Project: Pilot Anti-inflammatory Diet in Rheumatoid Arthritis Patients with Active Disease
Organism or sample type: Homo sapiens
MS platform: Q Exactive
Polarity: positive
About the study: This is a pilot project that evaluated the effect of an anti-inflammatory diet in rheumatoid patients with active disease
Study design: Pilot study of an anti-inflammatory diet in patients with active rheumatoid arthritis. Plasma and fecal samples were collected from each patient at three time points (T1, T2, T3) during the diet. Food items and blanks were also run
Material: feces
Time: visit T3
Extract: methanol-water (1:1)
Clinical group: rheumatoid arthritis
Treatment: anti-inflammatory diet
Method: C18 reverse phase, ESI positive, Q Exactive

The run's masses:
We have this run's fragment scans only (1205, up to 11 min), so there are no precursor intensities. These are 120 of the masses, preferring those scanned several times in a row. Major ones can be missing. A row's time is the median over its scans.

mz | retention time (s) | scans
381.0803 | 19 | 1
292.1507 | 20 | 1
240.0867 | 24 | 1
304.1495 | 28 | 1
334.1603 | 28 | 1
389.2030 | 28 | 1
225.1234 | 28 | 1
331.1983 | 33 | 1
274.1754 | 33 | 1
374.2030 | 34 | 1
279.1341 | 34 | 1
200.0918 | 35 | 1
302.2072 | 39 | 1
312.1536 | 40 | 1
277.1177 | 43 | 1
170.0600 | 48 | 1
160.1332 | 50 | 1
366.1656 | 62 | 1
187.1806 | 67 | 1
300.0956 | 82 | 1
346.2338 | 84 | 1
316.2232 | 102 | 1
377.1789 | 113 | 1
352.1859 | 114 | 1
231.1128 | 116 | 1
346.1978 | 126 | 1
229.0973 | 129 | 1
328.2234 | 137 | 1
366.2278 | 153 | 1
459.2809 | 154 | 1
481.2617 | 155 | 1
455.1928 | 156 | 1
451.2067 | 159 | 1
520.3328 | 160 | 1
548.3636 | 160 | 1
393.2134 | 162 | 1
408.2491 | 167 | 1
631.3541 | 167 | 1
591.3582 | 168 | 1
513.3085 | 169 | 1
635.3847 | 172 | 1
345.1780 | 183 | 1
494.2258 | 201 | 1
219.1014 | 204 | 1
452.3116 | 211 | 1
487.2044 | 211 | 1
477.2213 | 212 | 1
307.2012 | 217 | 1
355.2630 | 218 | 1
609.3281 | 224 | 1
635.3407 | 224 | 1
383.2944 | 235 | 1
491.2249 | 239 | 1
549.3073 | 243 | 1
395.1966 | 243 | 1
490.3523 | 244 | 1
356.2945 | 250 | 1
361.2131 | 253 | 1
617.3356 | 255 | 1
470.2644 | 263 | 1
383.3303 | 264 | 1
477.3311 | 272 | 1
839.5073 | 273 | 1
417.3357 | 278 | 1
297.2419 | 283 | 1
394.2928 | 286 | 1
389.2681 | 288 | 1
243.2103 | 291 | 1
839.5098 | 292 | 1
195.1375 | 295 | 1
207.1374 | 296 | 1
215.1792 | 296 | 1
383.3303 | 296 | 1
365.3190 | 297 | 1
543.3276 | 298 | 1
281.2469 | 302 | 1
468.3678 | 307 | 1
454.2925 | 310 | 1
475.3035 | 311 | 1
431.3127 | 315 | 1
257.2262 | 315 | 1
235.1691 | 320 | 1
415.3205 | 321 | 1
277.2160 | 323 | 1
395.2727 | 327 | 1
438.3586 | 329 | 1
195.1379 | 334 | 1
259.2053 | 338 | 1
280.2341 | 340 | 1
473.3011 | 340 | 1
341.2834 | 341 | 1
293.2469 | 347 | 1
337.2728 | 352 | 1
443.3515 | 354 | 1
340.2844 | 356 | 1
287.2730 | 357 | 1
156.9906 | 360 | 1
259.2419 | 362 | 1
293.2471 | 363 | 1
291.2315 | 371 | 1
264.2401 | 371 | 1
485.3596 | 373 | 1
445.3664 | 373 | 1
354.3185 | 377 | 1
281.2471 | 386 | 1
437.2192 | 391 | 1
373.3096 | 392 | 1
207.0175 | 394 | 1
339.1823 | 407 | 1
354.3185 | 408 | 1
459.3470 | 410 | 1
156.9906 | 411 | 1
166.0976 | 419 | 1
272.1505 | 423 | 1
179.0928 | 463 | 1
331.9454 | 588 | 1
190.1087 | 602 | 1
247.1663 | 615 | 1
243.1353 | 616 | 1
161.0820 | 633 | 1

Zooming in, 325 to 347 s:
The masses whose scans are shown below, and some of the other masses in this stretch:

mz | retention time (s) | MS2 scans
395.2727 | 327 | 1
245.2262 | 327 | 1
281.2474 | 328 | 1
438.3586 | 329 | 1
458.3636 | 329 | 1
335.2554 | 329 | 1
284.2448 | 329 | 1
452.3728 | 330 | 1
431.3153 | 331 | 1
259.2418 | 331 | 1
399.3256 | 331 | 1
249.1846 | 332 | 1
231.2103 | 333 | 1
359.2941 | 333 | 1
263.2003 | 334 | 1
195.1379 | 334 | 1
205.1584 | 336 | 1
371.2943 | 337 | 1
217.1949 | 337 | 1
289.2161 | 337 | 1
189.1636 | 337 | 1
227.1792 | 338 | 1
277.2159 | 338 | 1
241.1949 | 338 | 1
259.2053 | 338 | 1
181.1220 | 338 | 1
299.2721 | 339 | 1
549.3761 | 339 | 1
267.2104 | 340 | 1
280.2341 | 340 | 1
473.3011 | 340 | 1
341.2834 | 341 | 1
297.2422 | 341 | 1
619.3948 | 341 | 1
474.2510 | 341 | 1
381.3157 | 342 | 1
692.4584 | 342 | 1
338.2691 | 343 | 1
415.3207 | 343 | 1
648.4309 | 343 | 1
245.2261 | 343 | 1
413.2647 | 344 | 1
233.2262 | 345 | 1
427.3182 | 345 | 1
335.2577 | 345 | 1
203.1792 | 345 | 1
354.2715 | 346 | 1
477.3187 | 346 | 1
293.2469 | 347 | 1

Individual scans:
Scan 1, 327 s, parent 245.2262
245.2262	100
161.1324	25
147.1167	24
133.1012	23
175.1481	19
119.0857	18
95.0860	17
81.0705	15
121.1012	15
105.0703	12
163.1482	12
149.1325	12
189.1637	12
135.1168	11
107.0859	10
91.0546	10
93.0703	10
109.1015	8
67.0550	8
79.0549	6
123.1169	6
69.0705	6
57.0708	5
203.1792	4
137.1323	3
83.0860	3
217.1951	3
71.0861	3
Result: The ion is C18H29+.

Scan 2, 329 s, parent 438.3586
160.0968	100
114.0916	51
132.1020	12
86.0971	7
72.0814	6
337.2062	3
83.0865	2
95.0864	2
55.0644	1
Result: C26H48NO4+; most likely C26H47NO4 as [M+H]+. No structure assigned. Class: Carboxylic acids and derivatives.

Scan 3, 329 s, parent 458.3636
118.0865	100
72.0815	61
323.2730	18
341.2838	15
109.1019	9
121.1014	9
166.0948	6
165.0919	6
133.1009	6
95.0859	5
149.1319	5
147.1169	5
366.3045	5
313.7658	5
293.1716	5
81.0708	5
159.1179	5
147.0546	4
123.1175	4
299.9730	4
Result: [M+H-H2O]+ of C29H49NO4; probably valinolithocholic acid, CC(C)C(NC(=O)CCC(C)C1CCC2C3CCC4CC(O)CCC4(C)C3CCC12C)C(=O)O or a near isomer. Class: Steroids and steroid derivatives.
Possible structures for C29H49NO4 [M+H-H2O]+ (probability): valinolithocholic acid, CC(C)C(NC(=O)CCC(C)C1CCC2C3CCC4CC(O)CCC4(C)C3CCC12C)C(=O)O 0.28; not listed 0.72

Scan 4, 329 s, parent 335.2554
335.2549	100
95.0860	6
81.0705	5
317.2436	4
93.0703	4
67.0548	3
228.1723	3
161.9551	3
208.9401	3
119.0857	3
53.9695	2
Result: The ion is C19H36NaO3+. Another ion of the same compound would help confirm this.

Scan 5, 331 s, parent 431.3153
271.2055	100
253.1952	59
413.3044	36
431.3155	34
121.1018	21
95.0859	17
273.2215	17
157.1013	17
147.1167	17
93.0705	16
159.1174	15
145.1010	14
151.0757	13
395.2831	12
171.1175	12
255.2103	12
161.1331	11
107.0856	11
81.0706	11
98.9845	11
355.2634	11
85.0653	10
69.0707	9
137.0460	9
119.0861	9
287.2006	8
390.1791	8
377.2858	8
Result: The ion is C27H43O4+.

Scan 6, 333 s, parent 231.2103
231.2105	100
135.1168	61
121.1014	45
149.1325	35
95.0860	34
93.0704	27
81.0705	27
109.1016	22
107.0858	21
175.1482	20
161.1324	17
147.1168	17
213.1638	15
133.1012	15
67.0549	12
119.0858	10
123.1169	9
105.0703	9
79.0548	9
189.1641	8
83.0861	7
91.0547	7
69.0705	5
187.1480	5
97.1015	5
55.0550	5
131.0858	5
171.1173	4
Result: The ion is C17H27+.

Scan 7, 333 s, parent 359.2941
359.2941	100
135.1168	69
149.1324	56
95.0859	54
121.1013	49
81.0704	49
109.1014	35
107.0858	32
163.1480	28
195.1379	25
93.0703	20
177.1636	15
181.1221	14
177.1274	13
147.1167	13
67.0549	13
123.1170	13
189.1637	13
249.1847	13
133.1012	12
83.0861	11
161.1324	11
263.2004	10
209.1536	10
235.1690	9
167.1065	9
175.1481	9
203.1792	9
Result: Putatively Lithocholic acid (C24H40O3, [M+H-H2O]+): CC(CCC(=O)O)C1CCC2C3CCC4CC(O)CCC4(C)C3CCC12C

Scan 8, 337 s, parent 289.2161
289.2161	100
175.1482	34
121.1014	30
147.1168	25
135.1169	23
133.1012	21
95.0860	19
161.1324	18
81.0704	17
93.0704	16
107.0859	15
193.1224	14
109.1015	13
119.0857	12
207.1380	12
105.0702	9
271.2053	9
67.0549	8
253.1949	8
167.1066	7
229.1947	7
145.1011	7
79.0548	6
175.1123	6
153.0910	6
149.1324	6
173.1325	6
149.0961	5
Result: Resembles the [M+H-H2O]+ spectrum of FA 20:4;O (m/z 303.2319); the precursor differs by -CH2. Ion formula C19H29O2+. The link is tentative.

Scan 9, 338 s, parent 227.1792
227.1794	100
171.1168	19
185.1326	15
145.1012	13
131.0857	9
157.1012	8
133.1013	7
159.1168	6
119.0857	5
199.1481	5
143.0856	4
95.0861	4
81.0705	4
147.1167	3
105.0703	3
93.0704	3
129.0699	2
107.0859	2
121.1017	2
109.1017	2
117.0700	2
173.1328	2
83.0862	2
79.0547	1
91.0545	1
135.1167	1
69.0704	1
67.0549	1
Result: The ion is C17H23+.

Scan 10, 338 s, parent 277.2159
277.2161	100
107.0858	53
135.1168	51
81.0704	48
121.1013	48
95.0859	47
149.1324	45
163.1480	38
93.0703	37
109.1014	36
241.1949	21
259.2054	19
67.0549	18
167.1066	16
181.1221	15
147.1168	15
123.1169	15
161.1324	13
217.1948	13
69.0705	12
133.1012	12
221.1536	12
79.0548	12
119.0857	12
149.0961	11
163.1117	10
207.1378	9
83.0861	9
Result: The ion is C18H29O2+.

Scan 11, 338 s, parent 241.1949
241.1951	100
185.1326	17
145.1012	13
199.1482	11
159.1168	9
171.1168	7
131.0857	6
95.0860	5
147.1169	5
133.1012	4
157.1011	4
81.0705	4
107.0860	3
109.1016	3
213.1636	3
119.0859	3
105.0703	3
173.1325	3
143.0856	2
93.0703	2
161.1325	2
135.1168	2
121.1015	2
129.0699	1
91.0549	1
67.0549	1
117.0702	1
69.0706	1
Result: The ion is C18H25+.

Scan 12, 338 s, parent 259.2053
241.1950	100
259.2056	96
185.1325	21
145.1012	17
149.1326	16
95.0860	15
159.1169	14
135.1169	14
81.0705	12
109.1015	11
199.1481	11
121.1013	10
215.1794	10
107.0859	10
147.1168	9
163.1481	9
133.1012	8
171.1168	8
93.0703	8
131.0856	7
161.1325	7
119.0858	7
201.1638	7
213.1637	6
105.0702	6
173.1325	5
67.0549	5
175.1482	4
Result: The ion is C18H27O+.

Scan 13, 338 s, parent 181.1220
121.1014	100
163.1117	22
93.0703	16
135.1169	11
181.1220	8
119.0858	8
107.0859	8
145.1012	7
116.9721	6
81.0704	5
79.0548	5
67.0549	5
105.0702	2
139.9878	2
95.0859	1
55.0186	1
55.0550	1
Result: The ion is C11H17O2+.

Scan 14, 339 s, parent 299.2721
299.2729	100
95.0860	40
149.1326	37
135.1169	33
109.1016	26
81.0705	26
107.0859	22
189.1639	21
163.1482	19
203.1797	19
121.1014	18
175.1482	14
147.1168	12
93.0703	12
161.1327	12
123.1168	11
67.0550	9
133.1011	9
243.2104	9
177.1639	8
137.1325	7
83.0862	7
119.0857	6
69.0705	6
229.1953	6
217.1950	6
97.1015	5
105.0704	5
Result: The ion is C22H35+.

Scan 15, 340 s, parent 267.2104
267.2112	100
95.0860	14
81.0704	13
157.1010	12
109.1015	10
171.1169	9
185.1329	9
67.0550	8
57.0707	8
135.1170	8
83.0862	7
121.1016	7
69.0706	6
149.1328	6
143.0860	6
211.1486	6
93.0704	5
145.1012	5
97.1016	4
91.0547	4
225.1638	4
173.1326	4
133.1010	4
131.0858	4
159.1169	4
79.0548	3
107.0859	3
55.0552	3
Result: The ion is C20H27+.

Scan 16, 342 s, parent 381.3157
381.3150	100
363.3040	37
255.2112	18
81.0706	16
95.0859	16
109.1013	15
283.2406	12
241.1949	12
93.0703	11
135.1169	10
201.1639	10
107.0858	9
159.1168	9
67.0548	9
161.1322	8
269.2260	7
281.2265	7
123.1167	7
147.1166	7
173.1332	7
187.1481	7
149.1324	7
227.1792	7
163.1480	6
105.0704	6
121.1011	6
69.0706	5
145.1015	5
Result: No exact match. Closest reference: 22R-hydroxycholesterol (LMST01010086), CC(C)CCC(O)C(C)C1CCC2C3CC=C4CC(O)CCC4(C)C3CCC12C ([M+H-H2O]+ 385.3465), shifted by -4.0313 (-H4). Ion formula C27H41O+. Treat the relationship as a lead only.

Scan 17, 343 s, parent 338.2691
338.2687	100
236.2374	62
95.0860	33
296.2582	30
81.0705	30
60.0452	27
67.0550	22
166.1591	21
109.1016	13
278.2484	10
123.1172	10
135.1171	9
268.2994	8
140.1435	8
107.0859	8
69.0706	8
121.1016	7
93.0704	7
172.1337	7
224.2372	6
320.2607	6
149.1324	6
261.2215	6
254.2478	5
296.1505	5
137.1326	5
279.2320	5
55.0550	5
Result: The ion is C20H36NO3+.

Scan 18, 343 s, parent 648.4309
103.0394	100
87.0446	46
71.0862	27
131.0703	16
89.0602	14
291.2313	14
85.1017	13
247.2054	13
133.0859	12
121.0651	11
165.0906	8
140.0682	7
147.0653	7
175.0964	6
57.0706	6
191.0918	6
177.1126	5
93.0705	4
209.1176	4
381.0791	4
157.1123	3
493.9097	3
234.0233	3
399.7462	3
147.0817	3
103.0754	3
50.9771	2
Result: Level 3: related to the [M+NH4]+ ion of Nonoxynol-9, CCCCCCCCCc1ccc(OCCOCCOCCOCCOCCOCCOCCOCCOCCO)cc1, with +O -H2 (+13.9793 Da). Likely C33H58O11, observed as [M+NH4]+. The link is tentative.

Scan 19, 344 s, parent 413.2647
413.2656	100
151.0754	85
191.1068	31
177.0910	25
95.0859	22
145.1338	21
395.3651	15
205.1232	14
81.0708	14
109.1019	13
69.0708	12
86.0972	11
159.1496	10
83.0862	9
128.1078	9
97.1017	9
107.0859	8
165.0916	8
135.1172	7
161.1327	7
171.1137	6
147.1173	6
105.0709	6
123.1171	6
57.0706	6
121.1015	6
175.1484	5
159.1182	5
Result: Low-mass fragments fit 159.1496 C8H19N2O+, 145.1338 C7H17N2O+, 109.1019 C8H13+, 95.0859 C7H11+, 86.0972 C5H12N+. Formula candidates: C21H37N2O6+, score 0.38.

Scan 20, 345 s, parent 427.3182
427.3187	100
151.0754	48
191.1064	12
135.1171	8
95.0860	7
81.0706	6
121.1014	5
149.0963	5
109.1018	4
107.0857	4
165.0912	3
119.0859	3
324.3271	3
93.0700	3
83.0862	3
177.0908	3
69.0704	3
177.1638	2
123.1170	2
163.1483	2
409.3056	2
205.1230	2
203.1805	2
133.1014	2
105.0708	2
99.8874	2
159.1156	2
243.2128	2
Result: The ion is C28H43O3+.
Possible structures for C28H42O3 [M+H]+ (probability): 13'-Hydroxy-gamma-tocotrienol, CC(=CCCC(C)=CCCC(C)=CCCC1(C)CCc2cc(O)c(C)c(C)c2O1)CO 0.17; not listed 0.83

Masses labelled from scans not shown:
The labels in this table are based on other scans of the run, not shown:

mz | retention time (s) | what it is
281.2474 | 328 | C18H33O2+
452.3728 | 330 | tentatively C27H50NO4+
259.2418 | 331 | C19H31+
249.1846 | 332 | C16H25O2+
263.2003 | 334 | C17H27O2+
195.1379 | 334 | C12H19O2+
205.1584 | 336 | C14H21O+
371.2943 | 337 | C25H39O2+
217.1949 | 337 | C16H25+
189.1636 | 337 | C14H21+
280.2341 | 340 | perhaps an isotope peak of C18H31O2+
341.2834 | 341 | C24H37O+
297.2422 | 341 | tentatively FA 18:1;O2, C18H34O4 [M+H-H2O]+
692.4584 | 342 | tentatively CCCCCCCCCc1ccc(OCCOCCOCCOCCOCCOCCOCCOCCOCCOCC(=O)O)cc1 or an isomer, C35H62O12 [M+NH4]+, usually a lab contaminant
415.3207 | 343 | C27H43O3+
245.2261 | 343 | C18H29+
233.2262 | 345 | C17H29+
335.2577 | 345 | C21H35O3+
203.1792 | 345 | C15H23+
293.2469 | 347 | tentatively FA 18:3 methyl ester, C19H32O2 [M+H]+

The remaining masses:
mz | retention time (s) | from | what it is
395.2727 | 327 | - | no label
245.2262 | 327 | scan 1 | C18H29+
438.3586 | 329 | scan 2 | probably C26H47NO4 [M+H]+
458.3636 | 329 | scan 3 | likely valinolithocholic acid or an isomer, C29H49NO4 [M+H-H2O]+
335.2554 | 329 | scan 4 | probably C19H36NaO3+
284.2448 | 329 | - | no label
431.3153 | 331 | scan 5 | C27H43O4+
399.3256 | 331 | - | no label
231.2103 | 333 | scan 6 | C17H27+
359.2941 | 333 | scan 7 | putatively Lithocholic acid, C24H40O3 [M+H-H2O]+
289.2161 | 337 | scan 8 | C19H29O2+
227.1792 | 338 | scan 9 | C17H23+
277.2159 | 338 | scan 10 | C18H29O2+
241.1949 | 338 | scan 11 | C18H25+
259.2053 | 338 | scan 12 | C18H27O+
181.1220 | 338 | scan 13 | C11H17O2+
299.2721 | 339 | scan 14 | C22H35+
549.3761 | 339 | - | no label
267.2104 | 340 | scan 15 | C20H27+
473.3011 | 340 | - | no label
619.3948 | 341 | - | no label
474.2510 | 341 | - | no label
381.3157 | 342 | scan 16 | C27H41O+
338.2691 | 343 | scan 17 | C20H36NO3+
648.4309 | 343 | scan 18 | probably C33H58O11 [M+NH4]+
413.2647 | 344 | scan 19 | no label
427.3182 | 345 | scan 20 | C28H43O3+
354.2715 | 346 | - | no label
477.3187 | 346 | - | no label